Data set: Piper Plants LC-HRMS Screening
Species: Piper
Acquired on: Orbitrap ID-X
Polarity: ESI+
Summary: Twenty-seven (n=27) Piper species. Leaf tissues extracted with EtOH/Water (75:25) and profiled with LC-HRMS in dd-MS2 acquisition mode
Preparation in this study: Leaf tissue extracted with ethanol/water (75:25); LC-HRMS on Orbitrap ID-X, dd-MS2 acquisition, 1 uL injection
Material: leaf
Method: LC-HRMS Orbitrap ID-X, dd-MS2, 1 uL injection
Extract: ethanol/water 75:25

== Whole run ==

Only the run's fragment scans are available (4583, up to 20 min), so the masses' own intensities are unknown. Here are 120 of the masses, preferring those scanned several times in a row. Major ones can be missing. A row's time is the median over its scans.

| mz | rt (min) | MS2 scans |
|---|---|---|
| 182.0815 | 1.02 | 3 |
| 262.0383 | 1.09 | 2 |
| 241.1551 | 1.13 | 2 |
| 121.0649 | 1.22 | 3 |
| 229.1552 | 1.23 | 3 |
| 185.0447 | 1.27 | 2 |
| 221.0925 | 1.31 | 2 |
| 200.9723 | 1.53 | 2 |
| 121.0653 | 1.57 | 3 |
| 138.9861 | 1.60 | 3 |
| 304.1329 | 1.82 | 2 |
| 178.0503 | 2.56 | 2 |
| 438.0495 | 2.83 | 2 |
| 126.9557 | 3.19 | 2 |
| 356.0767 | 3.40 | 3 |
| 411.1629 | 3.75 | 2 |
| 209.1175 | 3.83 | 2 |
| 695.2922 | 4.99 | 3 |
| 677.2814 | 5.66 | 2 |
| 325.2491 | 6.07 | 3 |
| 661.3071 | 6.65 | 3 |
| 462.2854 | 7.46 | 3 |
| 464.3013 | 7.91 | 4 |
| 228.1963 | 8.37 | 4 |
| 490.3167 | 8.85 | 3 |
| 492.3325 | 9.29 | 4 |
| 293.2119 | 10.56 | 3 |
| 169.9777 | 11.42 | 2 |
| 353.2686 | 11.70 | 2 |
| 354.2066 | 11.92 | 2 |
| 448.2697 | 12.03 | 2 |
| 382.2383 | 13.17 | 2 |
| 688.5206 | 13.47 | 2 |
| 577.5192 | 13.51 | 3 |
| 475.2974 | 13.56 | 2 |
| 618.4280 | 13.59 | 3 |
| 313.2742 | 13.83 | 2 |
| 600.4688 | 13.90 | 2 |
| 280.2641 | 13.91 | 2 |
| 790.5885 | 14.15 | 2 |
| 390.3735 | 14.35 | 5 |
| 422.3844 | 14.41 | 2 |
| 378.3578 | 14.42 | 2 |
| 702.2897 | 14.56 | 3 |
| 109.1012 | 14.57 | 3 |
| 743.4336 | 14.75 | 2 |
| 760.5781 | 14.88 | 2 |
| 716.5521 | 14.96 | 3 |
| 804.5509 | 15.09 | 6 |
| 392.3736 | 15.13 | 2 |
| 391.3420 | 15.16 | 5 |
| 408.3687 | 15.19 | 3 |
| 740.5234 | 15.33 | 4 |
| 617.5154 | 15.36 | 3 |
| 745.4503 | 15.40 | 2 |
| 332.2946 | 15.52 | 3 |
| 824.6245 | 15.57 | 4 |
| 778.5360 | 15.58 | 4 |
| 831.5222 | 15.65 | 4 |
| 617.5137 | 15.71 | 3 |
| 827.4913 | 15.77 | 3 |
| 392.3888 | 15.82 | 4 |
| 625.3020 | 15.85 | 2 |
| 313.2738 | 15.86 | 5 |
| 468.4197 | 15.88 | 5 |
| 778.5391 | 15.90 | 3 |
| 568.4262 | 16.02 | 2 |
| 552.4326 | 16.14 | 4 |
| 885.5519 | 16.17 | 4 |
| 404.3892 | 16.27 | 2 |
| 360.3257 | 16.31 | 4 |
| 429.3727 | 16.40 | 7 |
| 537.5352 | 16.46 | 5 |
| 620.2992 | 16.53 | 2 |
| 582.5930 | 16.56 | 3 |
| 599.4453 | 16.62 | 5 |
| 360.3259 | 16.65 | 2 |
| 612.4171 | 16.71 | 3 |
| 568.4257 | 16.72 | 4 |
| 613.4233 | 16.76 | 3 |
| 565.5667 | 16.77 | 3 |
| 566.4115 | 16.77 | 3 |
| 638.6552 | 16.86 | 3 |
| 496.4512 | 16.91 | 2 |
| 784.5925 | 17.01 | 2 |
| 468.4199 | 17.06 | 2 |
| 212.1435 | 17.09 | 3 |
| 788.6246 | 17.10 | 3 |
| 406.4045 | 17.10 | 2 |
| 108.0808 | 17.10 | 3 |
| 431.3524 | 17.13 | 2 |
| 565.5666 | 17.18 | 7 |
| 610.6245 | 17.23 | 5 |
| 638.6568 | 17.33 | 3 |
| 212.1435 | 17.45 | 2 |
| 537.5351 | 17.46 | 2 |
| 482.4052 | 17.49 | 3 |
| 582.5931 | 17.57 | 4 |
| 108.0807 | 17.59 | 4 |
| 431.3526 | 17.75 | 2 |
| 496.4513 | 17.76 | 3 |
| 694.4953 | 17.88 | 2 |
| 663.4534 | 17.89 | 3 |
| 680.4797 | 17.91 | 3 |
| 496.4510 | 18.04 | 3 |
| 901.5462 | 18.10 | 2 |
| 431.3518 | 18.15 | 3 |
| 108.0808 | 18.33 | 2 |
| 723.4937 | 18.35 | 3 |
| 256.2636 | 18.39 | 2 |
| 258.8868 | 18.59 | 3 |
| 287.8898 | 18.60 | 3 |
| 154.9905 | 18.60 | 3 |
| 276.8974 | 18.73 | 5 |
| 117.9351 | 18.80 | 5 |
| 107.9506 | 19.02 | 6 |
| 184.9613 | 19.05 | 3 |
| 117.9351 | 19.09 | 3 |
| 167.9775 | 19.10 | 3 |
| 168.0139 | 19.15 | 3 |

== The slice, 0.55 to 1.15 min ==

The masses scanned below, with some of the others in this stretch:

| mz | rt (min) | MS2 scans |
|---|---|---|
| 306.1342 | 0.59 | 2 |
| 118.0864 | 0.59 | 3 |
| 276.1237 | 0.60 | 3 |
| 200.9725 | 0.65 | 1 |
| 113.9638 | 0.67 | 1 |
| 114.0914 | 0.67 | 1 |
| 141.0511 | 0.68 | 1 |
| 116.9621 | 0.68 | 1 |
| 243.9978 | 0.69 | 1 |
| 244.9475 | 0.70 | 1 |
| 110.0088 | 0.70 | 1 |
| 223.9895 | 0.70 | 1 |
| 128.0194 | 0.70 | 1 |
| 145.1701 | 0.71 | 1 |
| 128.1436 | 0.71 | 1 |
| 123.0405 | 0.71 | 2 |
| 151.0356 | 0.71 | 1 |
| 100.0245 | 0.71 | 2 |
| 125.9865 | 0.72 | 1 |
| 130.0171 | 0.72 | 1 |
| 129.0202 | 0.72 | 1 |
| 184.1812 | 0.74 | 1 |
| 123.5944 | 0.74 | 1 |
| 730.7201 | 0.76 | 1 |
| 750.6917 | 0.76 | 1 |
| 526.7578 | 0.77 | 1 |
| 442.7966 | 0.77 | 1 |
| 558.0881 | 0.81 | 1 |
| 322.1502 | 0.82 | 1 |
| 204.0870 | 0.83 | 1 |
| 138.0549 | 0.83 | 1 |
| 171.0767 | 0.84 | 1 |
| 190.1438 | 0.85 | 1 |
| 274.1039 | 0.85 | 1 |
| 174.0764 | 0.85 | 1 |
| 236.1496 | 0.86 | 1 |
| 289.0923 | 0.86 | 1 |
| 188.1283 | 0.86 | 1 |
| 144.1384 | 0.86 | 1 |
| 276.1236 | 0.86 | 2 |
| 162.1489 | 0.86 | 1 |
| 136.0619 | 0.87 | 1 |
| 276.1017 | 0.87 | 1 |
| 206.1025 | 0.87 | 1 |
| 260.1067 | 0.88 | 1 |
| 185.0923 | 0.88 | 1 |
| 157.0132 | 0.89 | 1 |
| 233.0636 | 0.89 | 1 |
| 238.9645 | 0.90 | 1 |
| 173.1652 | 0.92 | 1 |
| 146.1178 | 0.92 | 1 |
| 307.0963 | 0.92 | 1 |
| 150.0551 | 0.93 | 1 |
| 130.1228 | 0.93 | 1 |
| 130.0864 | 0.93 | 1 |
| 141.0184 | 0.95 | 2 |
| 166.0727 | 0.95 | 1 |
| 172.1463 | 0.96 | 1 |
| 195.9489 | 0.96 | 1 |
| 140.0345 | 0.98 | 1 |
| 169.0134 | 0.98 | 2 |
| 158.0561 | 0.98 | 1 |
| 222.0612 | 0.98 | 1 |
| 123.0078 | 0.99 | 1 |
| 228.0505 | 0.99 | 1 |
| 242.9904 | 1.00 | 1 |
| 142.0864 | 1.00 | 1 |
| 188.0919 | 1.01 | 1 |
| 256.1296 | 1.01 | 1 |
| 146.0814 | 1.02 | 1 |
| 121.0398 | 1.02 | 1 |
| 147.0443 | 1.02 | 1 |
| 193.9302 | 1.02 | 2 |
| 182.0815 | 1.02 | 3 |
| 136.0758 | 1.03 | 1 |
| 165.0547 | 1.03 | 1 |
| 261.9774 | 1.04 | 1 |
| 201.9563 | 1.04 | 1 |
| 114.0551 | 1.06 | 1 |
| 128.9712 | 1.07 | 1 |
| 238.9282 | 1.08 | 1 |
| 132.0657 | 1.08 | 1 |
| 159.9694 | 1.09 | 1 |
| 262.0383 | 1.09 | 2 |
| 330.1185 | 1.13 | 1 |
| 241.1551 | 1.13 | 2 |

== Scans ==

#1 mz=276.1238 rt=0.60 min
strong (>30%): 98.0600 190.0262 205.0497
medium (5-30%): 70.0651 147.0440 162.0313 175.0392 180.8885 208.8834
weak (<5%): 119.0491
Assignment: C15H18NO4+; most likely C15H17NO4 as [M+H]+. No structure assigned. Estimated probability 0.99.
Peaks:
m/z 205.0497 C11H9O4+ (C4H9N lost)
m/z 190.0262 C10H6O4+•
m/z 175.0392 C10H7O3+
m/z 147.0440 C9H7O2+
m/z 119.0491 C8H7O+
m/z 98.0600 C5H8NO+
m/z 70.0651 C4H8N+
Ranked candidates for C15H17NO4 [M+H]+:
COc1cc2c(cc1C=CC(=O)N1CCCC1)OCO2: 0.49
COc1cc(C=CC(=O)N2CCCC2)cc2c1OCO2: 0.05
not listed: 0.46

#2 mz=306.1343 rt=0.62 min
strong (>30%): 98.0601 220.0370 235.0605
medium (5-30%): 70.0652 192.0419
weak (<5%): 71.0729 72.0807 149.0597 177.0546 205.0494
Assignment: Ion formula C16H20NO5+; adduct and structure open. Estimated probability 1.00.
Peaks:
m/z 235.0605 C12H11O5+ (C4H9N lost)
m/z 220.0370 C11H8O5+•
m/z 98.0601 C5H8NO+
m/z 72.0807 C4H10N+
m/z 70.0652 C4H8N+

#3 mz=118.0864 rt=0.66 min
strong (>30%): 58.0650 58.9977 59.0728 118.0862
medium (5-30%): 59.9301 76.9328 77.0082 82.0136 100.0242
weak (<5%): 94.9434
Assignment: Ion formula C5H12NO2+; adduct and structure open. Estimated probability 0.99. Likely class: Carboxylic acids and derivatives.
Peaks:
m/z 118.0862 C5H12NO2+ (precursor)
m/z 58.0650 C3H8N+ (C2H4O2 lost)

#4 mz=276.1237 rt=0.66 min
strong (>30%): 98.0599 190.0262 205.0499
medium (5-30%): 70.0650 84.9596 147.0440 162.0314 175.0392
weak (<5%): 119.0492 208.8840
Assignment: C15H18NO4+; most likely C15H17NO4 as [M+H]+. No structure assigned. Estimated probability 0.99.
Peaks:
m/z 205.0499 C11H9O4+ (C4H9N lost)
m/z 190.0262 C10H6O4+•
m/z 175.0392 C10H7O3+
m/z 147.0440 C9H7O2+
m/z 98.0599 C5H8NO+
m/z 70.0650 C4H8N+
Ranked candidates for C15H17NO4 [M+H]+:
COc1cc2c(cc1C=CC(=O)N1CCCC1)OCO2: 0.49
COc1cc(C=CC(=O)N2CCCC2)cc2c1OCO2: 0.05
not listed: 0.46

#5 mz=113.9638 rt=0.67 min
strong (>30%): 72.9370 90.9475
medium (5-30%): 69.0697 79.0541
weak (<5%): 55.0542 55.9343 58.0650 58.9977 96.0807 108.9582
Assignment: Probably not a sample metabolite as such: iron adduct ion, FeC2H4NO+. Estimated probability 0.97.

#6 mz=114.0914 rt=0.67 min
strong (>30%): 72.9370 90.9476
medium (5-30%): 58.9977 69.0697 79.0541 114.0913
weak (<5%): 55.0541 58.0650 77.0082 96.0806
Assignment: Best ion formula, uncertain: C6H12NO+. Some main peaks are unassigned, so the spectrum may be mixed.

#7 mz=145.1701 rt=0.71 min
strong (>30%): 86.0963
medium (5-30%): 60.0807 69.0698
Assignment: Ion formula C8H21N2+; adduct and structure open. Estimated probability 1.00. Likely class: Organonitrogen compounds.
Peaks:
m/z 86.0963 C5H12N+ (C3H9N lost)
m/z 69.0698 C5H9+
m/z 60.0807 C3H10N+ (C5H11N lost)
Ranked candidates for C8H21N2 [M]+:
C[N+](C)(C)CCCCCN: 0.39
not listed: 0.61

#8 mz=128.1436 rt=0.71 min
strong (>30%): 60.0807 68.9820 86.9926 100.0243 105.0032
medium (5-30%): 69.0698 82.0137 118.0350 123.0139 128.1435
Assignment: Ion formula C8H18N+; adduct and structure open. Some main peaks are unassigned, so the spectrum may be mixed.

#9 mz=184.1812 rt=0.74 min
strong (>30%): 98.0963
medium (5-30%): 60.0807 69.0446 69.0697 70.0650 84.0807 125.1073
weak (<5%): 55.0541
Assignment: C10H22N3+; most likely C10H22N3 as [M]+. No structure assigned. Estimated probability 0.85. Likely class: Organonitrogen compounds.
Peaks:
m/z 125.1073 C7H13N2+ (C3H9N lost)
m/z 98.0963 C6H12N+ (C4H10N2 lost)
m/z 84.0807 C5H10N+
m/z 70.0650 C4H8N+
m/z 69.0697 C5H9+
m/z 69.0446 C3H5N2+
m/z 60.0807 C3H10N+
Ranked candidates for C10H22N3 [M]+:
C[N+](C)(C)CCCCCNCC#N (in silico): 0.20
not listed: 0.80

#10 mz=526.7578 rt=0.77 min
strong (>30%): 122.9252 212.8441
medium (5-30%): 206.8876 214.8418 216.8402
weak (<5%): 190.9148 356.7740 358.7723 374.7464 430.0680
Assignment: Reads as inorganic or metal-containing ion. Estimated probability 0.65.

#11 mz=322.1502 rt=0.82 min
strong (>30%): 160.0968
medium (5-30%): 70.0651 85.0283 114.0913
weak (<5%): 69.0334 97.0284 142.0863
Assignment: Ion formula C13H24NO8+; adduct and structure open. Estimated probability 1.00.
Peaks:
m/z 160.0968 C7H14NO3+
m/z 142.0863 C7H12NO2+
m/z 114.0913 C6H12NO+
m/z 85.0283 C4H5O2+
m/z 70.0651 C4H8N+
m/z 69.0334 C4H5O+

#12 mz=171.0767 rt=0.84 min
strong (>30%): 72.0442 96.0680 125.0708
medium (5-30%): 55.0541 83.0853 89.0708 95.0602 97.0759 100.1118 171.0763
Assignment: Ion formula C7H11N2O3+; adduct and structure open. Estimated probability 1.00. Likely class: Azoles.
Peaks:
m/z 171.0763 C7H11N2O3+ (precursor)
m/z 125.0708 C6H9N2O+ (CH2O2 lost)
m/z 97.0759 C5H9N2+ (C2H2O3 lost)
m/z 95.0602 C5H7N2+ (C2H4O3 lost)
m/z 89.0708 C3H9N2O+ (C4H2O2 lost)
m/z 83.0853 C6H11+ (CN2O3 lost)
m/z 72.0442 C3H6NO+ (C4H5NO2 lost)
m/z 55.0541 C4H7+

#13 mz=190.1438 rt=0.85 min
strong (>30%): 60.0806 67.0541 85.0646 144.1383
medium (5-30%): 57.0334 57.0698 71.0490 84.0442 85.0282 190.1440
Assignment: C9H20NO3+; most likely C9H19NO3 as [M+H]+. No structure assigned. Estimated probability 0.71.
Peaks:
m/z 190.1440 C9H20NO3+ (precursor)
m/z 144.1383 C8H18NO+ (CH2O2 lost)
m/z 85.0646 C5H9O+
m/z 85.0282 C4H5O2+
m/z 84.0442 C4H6NO+
m/z 71.0490 C4H7O+
m/z 67.0541 C5H7+
m/z 60.0806 C3H10N+
m/z 57.0698 C4H9+
m/z 57.0334 C3H5O+
Ranked candidates for C9H19NO3 [M+H]+:
2-hydroxy-6-(trimethylazaniumyl)hexanoate, C[N+](C)(C)CCCCC(O)C(=O)[O-]: 0.23
not listed: 0.77

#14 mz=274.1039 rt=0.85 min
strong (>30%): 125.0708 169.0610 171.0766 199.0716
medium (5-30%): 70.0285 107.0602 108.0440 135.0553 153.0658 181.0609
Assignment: C10H16N3O6+; most likely C10H15N3O6 as [M+H]+. No structure assigned. Estimated probability 0.85. Likely class: Carboxylic acids and derivatives.
Peaks:
m/z 199.0716 C8H11N2O4+ (C2H5NO2 lost)
m/z 181.0609 C8H9N2O3+ (C2H7NO3 lost)
m/z 171.0766 C7H11N2O3+
m/z 169.0610 C7H9N2O3+
m/z 153.0658 C7H9N2O2+
m/z 135.0553 C7H7N2O+
m/z 125.0708 C6H9N2O+
m/z 108.0440 C6H6NO+
m/z 107.0602 C6H7N2+
m/z 70.0285 C3H4NO+

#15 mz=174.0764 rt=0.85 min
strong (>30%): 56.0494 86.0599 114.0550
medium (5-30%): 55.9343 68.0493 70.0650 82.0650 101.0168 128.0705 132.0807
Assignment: C7H12NO4+; most likely C7H11NO4 as [M+H]+. No structure assigned. Estimated probability 0.81.
Peaks:
m/z 128.0705 C6H10NO2+ (CH2O2 lost)
m/z 114.0550 C5H8NO2+ (C2H4O2 lost)
m/z 86.0599 C4H8NO+ (C3H4O3 lost)
m/z 82.0650 C5H8N+ (C2H4O4 lost)
m/z 70.0650 C4H8N+
m/z 68.0493 C4H6N+
m/z 56.0494 C3H6N+
Ranked candidates for C7H11NO4 [M+H]+:
5-carboxymethylproline, O=C(O)CC1CCC(C(=O)O)N1: 0.14
2-(prop-2-enylamino)butanedioic acid, C=CCNC(CC(=O)O)C(=O)O: 0.05
2-(ethylideneamino)pentanedioic acid, CC=NC(CCC(=O)O)C(=O)O: 0.04
not listed: 0.77

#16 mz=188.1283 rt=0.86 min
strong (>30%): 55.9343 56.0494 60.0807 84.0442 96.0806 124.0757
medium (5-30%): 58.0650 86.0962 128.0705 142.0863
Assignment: Ion formula C9H18NO3+; adduct and structure open. Estimated probability 1.00.
Peaks:
m/z 142.0863 C7H12NO2+ (C2H6O lost)
m/z 128.0705 C6H10NO2+ (C3H8O lost)
m/z 124.0757 C7H10NO+
m/z 96.0806 C6H10N+ (C3H8O3 lost)
m/z 86.0962 C5H12N+
m/z 84.0442 C4H6NO+
m/z 60.0807 C3H10N+
m/z 58.0650 C3H8N+
m/z 56.0494 C3H6N+

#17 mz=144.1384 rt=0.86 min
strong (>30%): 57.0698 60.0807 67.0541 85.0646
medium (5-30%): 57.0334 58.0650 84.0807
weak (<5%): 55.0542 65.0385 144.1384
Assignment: Ion formula C8H18NO+; adduct and structure open. Estimated probability 1.00.
Peaks:
m/z 144.1384 C8H18NO+ (precursor)
m/z 85.0646 C5H9O+ (C3H9N lost)
m/z 84.0807 C5H10N+ (C3H8O lost)
m/z 67.0541 C5H7+
m/z 60.0807 C3H10N+ (C5H8O lost)
m/z 58.0650 C3H8N+ (C5H10O lost)
m/z 57.0698 C4H9+ (C4H9NO lost)
m/z 57.0334 C3H5O+ (C5H13N lost)

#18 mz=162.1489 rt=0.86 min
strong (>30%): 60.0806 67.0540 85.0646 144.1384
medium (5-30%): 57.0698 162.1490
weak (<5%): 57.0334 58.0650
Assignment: Ion formula C8H20NO2+; adduct and structure open. Estimated probability 0.98.
Peaks:
m/z 162.1490 C8H20NO2+ (precursor)
m/z 144.1384 C8H18NO+ (H2O lost)
m/z 85.0646 C5H9O+
m/z 67.0540 C5H7+
m/z 60.0806 C3H10N+
m/z 57.0698 C4H9+
Ranked candidates for C8H20NO2 [M]+:
2,5-dihydroxypentyl(trimethyl)azanium, C[N+](C)(C)CC(O)CCCO: 0.10
C[N+](C)(C)CCCCC(O)O (in silico): 0.03
not listed: 0.87

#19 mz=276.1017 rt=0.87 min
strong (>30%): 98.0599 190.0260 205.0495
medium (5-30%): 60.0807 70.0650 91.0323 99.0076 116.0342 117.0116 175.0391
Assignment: Low-mass fragments fit 116.0342 C4H6NO3+, 99.0076 C4H3O3+, 98.0599 C5H8NO+, 70.0650 C4H8N+, 60.0807 C3H10N+.

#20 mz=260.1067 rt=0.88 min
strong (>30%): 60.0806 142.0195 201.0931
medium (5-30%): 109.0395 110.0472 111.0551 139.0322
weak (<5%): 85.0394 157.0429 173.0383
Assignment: Ranked ion formulas (unconfirmed): C10H18N3O3S+ 0.78. If right, neutral C10H17N3O3S, [M+H]+. Under C10H18N3O3S+: peaks explained: 173.0383 C6H9N2O2S+, 139.0322 C6H7N2S+, 111.0551 C5H7N2O+, 109.0395 C5H5N2O+, 85.0394 C3H5N2O+, 60.0806 C3H10N+.

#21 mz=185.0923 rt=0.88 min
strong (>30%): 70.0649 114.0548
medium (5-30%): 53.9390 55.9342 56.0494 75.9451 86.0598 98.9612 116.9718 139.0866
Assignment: C8H13N2O3+; most likely C8H12N2O3 as [M+H]+. No structure assigned. Estimated probability 0.80.
Peaks:
m/z 139.0866 C7H11N2O+ (CH2O2 lost)
m/z 114.0548 C5H8NO2+ (C3H5NO lost)
m/z 86.0598 C4H8NO+ (C4H5NO2 lost)
m/z 70.0649 C4H8N+
m/z 56.0494 C3H6N+

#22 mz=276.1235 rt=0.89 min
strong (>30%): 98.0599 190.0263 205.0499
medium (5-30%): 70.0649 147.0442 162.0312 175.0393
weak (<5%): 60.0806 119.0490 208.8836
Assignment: C15H18NO4+; most likely C15H17NO4 as [M+H]+. No structure assigned. Estimated probability 0.99.
Peaks:
m/z 205.0499 C11H9O4+ (C4H9N lost)
m/z 190.0263 C10H6O4+•
m/z 175.0393 C10H7O3+
m/z 147.0442 C9H7O2+
m/z 98.0599 C5H8NO+
m/z 70.0649 C4H8N+
Ranked candidates for C15H17NO4 [M+H]+:
COc1cc2c(cc1C=CC(=O)N1CCCC1)OCO2: 0.49
COc1cc(C=CC(=O)N2CCCC2)cc2c1OCO2: 0.05
not listed: 0.46

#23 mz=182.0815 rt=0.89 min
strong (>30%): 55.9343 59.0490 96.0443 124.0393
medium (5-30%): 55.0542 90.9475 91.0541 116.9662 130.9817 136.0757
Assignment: C9H12NO3+; most likely C9H11NO3 as [M+H]+. No structure assigned. Estimated probability 0.91.
Peaks:
m/z 136.0757 C8H10NO+ (CH2O2 lost)
m/z 124.0393 C6H6NO2+ (C3H6O lost)
m/z 96.0443 C5H6NO+ (C4H6O2 lost)
m/z 91.0541 C7H7+ (C2H5NO3 lost)
m/z 59.0490 C3H7O+
m/z 55.0542 C4H7+

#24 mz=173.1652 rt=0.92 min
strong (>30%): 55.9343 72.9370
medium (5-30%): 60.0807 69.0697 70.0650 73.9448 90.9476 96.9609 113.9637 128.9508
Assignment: Best ion formula, uncertain: C9H21N2O+. This ion alone may not settle the call. Some main peaks are unassigned, so the spectrum may be mixed.

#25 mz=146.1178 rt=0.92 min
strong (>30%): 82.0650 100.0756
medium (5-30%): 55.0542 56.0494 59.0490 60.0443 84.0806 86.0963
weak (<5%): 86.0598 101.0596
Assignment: Ion formula C7H16NO2+; adduct and structure open. Estimated probability 1.00.
Peaks:
m/z 101.0596 C5H9O2+ (C2H7N lost)
m/z 100.0756 C5H10NO+ (C2H6O lost)
m/z 86.0963 C5H12N+ (C2H4O2 lost)
m/z 86.0598 C4H8NO+ (C3H8O lost)
m/z 84.0806 C5H10N+ (C2H6O2 lost)
m/z 82.0650 C5H8N+
m/z 60.0443 C2H6NO+ (C5H10O lost)
m/z 59.0490 C3H7O+ (C4H9NO lost)
m/z 56.0494 C3H6N+ (C4H10O2 lost)
m/z 55.0542 C4H7+ (C3H9NO2 lost)

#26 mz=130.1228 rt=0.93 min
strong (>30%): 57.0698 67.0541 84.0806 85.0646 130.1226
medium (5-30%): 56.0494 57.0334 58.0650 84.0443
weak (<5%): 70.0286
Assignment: Ion formula C7H16NO+; adduct and structure open. Estimated probability 0.99.
Peaks:
m/z 130.1226 C7H16NO+ (precursor)
m/z 85.0646 C5H9O+ (C2H7N lost)
m/z 84.0806 C5H10N+ (C2H6O lost)
m/z 67.0541 C5H7+
m/z 58.0650 C3H8N+ (C4H8O lost)
m/z 57.0698 C4H9+ (C3H7NO lost)
m/z 57.0334 C3H5O+ (C4H11N lost)
m/z 56.0494 C3H6N+ (C4H10O lost)

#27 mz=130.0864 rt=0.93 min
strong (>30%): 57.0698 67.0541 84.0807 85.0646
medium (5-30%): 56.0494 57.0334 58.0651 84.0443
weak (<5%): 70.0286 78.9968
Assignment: C6H12NO2+; most likely C6H11NO2 as [M+H]+. No structure assigned. Estimated probability 0.83.
Peaks:
m/z 85.0646 C5H9O+ (CH3NO lost)
m/z 84.0807 C5H10N+ (CH2O2 lost)
m/z 84.0443 C4H6NO+ (C2H6O lost)
m/z 67.0541 C5H7+ (CH5NO2 lost)
m/z 58.0651 C3H8N+ (C3H4O2 lost)
m/z 57.0698 C4H9+ (C2H3NO2 lost)
m/z 57.0334 C3H5O+ (C3H7NO lost)
m/z 56.0494 C3H6N+ (C3H6O2 lost)

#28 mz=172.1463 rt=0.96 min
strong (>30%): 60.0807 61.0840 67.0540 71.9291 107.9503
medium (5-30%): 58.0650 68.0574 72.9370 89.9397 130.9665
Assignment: Low-mass fragments fit 58.0650 C3H8N+.

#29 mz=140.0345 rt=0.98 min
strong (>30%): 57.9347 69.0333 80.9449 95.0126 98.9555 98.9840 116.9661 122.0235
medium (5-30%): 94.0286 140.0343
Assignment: Best ion formula, uncertain: C6H6NO3+. Some main peaks are unassigned, so the spectrum may be mixed.

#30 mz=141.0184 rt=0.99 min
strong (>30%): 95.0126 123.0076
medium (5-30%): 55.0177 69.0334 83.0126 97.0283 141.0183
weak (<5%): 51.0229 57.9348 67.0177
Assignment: Ion formula C6H5O4+; adduct and structure open. Estimated probability 1.00.
Peaks:
m/z 141.0183 C6H5O4+ (precursor)
m/z 97.0283 C5H5O2+ (CO2 lost)
m/z 95.0126 C5H3O2+ (CH2O2 lost)
m/z 83.0126 C4H3O2+ (C2H2O2 lost)
m/z 69.0334 C4H5O+ (C2O3 lost)
m/z 55.0177 C3H3O+ (C3H2O3 lost)

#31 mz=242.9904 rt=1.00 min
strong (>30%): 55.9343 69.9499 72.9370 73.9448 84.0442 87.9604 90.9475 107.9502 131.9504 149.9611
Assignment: Best ion formula, uncertain: C7H8KO7+. This ion alone may not settle the call. Some main peaks are unassigned, so the spectrum may be mixed.

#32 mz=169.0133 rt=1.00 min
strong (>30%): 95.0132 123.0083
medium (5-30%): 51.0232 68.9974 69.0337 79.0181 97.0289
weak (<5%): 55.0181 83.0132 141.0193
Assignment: C7H5O5+; most likely C7H4O5 as [M+H]+. No structure assigned. Estimated probability 0.94.
Peaks:
m/z 97.0289 C5H5O2+ (C2O3 lost)
m/z 95.0132 C5H3O2+ (C2H2O3 lost)
m/z 79.0181 C5H3O+ (C2H2O4 lost)
m/z 69.0337 C4H5O+ (C3O4 lost)
m/z 68.9974 C3HO2+
m/z 51.0232 C4H3+
Ranked candidates for C7H4O5 [M+H]+:
3-(2,5-dioxofuran-3-yl)prop-2-enoic acid, O=C(O)C=CC1=CC(=O)OC1=O: 0.19
6-formyl-4-oxopyran-2-carboxylic acid, O=Cc1cc(=O)cc(C(=O)O)o1: 0.06
O=Cc1cc(C(=O)O)oc(=O)c1 (in silico): 0.05
O=Cc1ccc(C(=O)O)oc1=O (in silico): 0.03
not listed: 0.67

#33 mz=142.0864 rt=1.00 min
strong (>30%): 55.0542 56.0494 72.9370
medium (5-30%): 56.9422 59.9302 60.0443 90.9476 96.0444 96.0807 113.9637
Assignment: Ion formula C7H12NO2+; adduct and structure open. May be an in-source fragment. Estimated probability 1.00.
Peaks:
m/z 96.0807 C6H10N+ (CH2O2 lost)
m/z 96.0444 C5H6NO+ (C2H6O lost)
m/z 60.0443 C2H6NO+ (C5H6O lost)
m/z 56.0494 C3H6N+ (C4H6O2 lost)
m/z 55.0542 C4H7+ (C3H5NO2 lost)

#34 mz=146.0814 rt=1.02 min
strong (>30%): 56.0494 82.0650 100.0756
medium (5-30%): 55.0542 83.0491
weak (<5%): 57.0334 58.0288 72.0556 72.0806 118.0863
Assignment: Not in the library, but it fragments like ACPD (NC1(C(=O)O)CCC(C(=O)O)C1) offset by -27.9949 = -CO. Formula C6H11NO3, [M+H]+. The link is tentative.
Peaks:
m/z 100.0756 C5H10NO+ (CH2O2 lost)
m/z 83.0491 C5H7O+ (CH5NO2 lost)
m/z 82.0650 C5H8N+ (CH2O2 + H2O lost)
m/z 55.0542 C4H7+ (C2H5NO3 lost)

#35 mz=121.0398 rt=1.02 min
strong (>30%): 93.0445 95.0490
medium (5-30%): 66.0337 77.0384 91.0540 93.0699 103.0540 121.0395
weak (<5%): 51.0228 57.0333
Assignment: Ion formula C6H5N2O+; adduct and structure open. Estimated probability 0.99.
Peaks:
m/z 121.0395 C6H5N2O+ (precursor)
m/z 93.0445 C5H5N2+ (CO lost)
m/z 66.0337 C4H4N+ (C2HNO lost)

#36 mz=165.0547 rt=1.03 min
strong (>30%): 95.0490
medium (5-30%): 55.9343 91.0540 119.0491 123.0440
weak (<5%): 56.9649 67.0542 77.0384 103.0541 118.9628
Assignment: Ion formula C9H9O3+; adduct and structure open. Estimated probability 1.00.
Peaks:
m/z 123.0440 C7H7O2+ (C2H2O lost)
m/z 119.0491 C8H7O+ (CH2O2 lost)
m/z 95.0490 C6H7O+ (C3H2O2 lost)
m/z 91.0540 C7H7+ (C2H2O3 lost)
m/z 77.0384 C6H5+ (C3H4O3 lost)

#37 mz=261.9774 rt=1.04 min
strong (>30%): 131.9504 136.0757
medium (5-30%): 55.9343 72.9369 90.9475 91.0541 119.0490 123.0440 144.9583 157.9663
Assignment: Reads as inorganic or metal-containing ion. This scan alone may not settle the call. Estimated probability 0.78.

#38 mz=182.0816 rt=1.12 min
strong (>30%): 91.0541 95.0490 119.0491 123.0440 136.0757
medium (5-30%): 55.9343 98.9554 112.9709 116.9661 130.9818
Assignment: Level 2: Tyrosine | C9H11NO3 | [M+H]+ | C(N)(Cc1ccc(O)cc1)C(=O)O. Compound class: Carboxylic acids and derivatives.
Peaks:
m/z 136.0757 C8H10NO+ tyrosine immonium
m/z 123.0440 C7H7O2+ (C2H5NO lost)
m/z 119.0491 C8H7O+ (CH5NO2 lost)
m/z 95.0490 C6H7O+ (piece *c1ccc(O)cc1)
m/z 91.0541 C7H7+ benzyl/tropylium

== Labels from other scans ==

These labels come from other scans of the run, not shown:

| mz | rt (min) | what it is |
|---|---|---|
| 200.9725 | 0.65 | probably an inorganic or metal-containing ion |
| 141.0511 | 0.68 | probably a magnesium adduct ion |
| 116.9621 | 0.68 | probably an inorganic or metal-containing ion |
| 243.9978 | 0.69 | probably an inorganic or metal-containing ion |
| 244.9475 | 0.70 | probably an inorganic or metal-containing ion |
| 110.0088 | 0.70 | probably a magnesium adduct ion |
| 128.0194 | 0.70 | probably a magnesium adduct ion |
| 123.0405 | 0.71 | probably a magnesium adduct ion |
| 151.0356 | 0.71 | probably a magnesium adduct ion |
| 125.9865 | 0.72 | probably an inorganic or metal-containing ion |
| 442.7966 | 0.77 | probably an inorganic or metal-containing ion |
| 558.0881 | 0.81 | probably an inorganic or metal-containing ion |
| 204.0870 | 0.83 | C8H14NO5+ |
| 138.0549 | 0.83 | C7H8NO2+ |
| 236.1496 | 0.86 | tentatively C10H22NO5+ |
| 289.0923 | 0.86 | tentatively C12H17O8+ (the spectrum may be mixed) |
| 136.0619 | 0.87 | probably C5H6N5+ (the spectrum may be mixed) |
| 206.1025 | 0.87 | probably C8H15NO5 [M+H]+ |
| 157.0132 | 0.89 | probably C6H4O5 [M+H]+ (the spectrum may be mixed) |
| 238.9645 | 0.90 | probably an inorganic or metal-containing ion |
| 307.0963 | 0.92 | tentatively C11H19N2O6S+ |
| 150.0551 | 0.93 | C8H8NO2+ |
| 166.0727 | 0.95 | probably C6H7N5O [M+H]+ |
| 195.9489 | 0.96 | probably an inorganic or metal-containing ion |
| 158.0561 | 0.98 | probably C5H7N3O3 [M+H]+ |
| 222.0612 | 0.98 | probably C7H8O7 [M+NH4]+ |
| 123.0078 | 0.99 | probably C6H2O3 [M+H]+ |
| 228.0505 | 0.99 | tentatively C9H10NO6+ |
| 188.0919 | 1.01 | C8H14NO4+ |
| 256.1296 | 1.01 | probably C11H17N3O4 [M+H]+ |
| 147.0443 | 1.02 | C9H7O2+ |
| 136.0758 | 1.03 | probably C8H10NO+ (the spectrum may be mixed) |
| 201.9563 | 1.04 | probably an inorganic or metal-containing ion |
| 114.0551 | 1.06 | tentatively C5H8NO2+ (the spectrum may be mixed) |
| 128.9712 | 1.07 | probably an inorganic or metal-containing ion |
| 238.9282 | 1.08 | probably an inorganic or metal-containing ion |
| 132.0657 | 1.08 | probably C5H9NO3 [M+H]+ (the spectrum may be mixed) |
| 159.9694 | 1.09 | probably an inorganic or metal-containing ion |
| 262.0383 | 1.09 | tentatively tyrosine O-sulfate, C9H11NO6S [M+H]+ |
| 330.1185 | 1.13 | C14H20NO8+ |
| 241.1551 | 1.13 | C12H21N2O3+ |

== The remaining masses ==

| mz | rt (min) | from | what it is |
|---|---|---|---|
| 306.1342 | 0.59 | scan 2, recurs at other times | C16H20NO5+ (perhaps background, or a peak's tail) |
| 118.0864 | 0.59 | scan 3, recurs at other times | C5H12NO2+ (perhaps background, or a peak's tail) |
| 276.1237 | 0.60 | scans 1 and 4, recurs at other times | probably C15H17NO4 [M+H]+ (perhaps background, or a peak's tail) |
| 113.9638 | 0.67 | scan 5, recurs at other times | probably an iron adduct ion (perhaps background, or a peak's tail) |
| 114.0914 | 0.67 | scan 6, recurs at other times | tentatively C6H12NO+ (the spectrum may be mixed) (perhaps background, or a peak's tail) |
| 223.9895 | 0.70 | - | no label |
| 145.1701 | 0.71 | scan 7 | C8H21N2+ |
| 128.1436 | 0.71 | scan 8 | probably C8H18N+ (the spectrum may be mixed) |
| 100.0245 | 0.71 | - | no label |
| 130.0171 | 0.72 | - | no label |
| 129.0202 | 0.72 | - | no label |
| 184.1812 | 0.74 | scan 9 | probably C10H22N3 [M]+ |
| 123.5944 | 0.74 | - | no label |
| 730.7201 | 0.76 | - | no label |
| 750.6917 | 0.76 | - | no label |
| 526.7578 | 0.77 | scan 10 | probably an inorganic or metal-containing ion |
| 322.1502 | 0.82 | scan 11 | C13H24NO8+ |
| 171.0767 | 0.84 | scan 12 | C7H11N2O3+ |
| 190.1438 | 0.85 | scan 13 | probably C9H19NO3 [M+H]+ |
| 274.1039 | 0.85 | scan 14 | probably C10H15N3O6 [M+H]+ |
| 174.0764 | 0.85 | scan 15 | probably C7H11NO4 [M+H]+ |
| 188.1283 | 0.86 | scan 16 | C9H18NO3+ |
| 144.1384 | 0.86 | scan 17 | C8H18NO+ |
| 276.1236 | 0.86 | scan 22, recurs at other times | probably C15H17NO4 [M+H]+ (perhaps background, or a peak's tail) |
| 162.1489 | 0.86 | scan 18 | C8H20NO2+ |
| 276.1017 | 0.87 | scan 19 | no label |
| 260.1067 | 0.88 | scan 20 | no label |
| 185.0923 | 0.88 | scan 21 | probably C8H12N2O3 [M+H]+ |
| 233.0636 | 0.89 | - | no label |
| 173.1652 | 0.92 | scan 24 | tentatively C9H21N2O+ (the spectrum may be mixed) |
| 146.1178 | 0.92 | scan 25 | C7H16NO2+ |
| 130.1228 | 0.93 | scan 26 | C7H16NO+ |
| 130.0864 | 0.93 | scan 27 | probably C6H11NO2 [M+H]+ |
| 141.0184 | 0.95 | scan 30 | C6H5O4+ |
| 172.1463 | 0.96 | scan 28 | no label |
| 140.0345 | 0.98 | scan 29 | tentatively C6H6NO3+ (the spectrum may be mixed) |
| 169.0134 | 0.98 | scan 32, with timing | probably [M+H-2H2O]+ of the molecule that gives 222.0612 (C7H8O7) |
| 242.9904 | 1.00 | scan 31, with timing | probably [M+K]+ of the molecule that gives 222.0612 (C7H8O7) |
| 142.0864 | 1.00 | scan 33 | C7H12NO2+ |
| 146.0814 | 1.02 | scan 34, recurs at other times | probably C6H11NO3 [M+H]+ (perhaps background, or a peak's tail) |
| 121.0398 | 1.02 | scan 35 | C6H5N2O+ |
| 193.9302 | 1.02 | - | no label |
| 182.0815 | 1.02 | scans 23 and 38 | putatively Tyrosine, C9H11NO3 [M+H]+ |
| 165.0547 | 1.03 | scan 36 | C9H9O3+ |
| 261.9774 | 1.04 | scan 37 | probably an inorganic or metal-containing ion |

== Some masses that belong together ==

- At 0.98 min, 3 masses probably come from one molecule, C7H8O7: 222.0612 [M+NH4]+, 242.9904 [M+K]+ and 169.0134 [M+H-2H2O]+.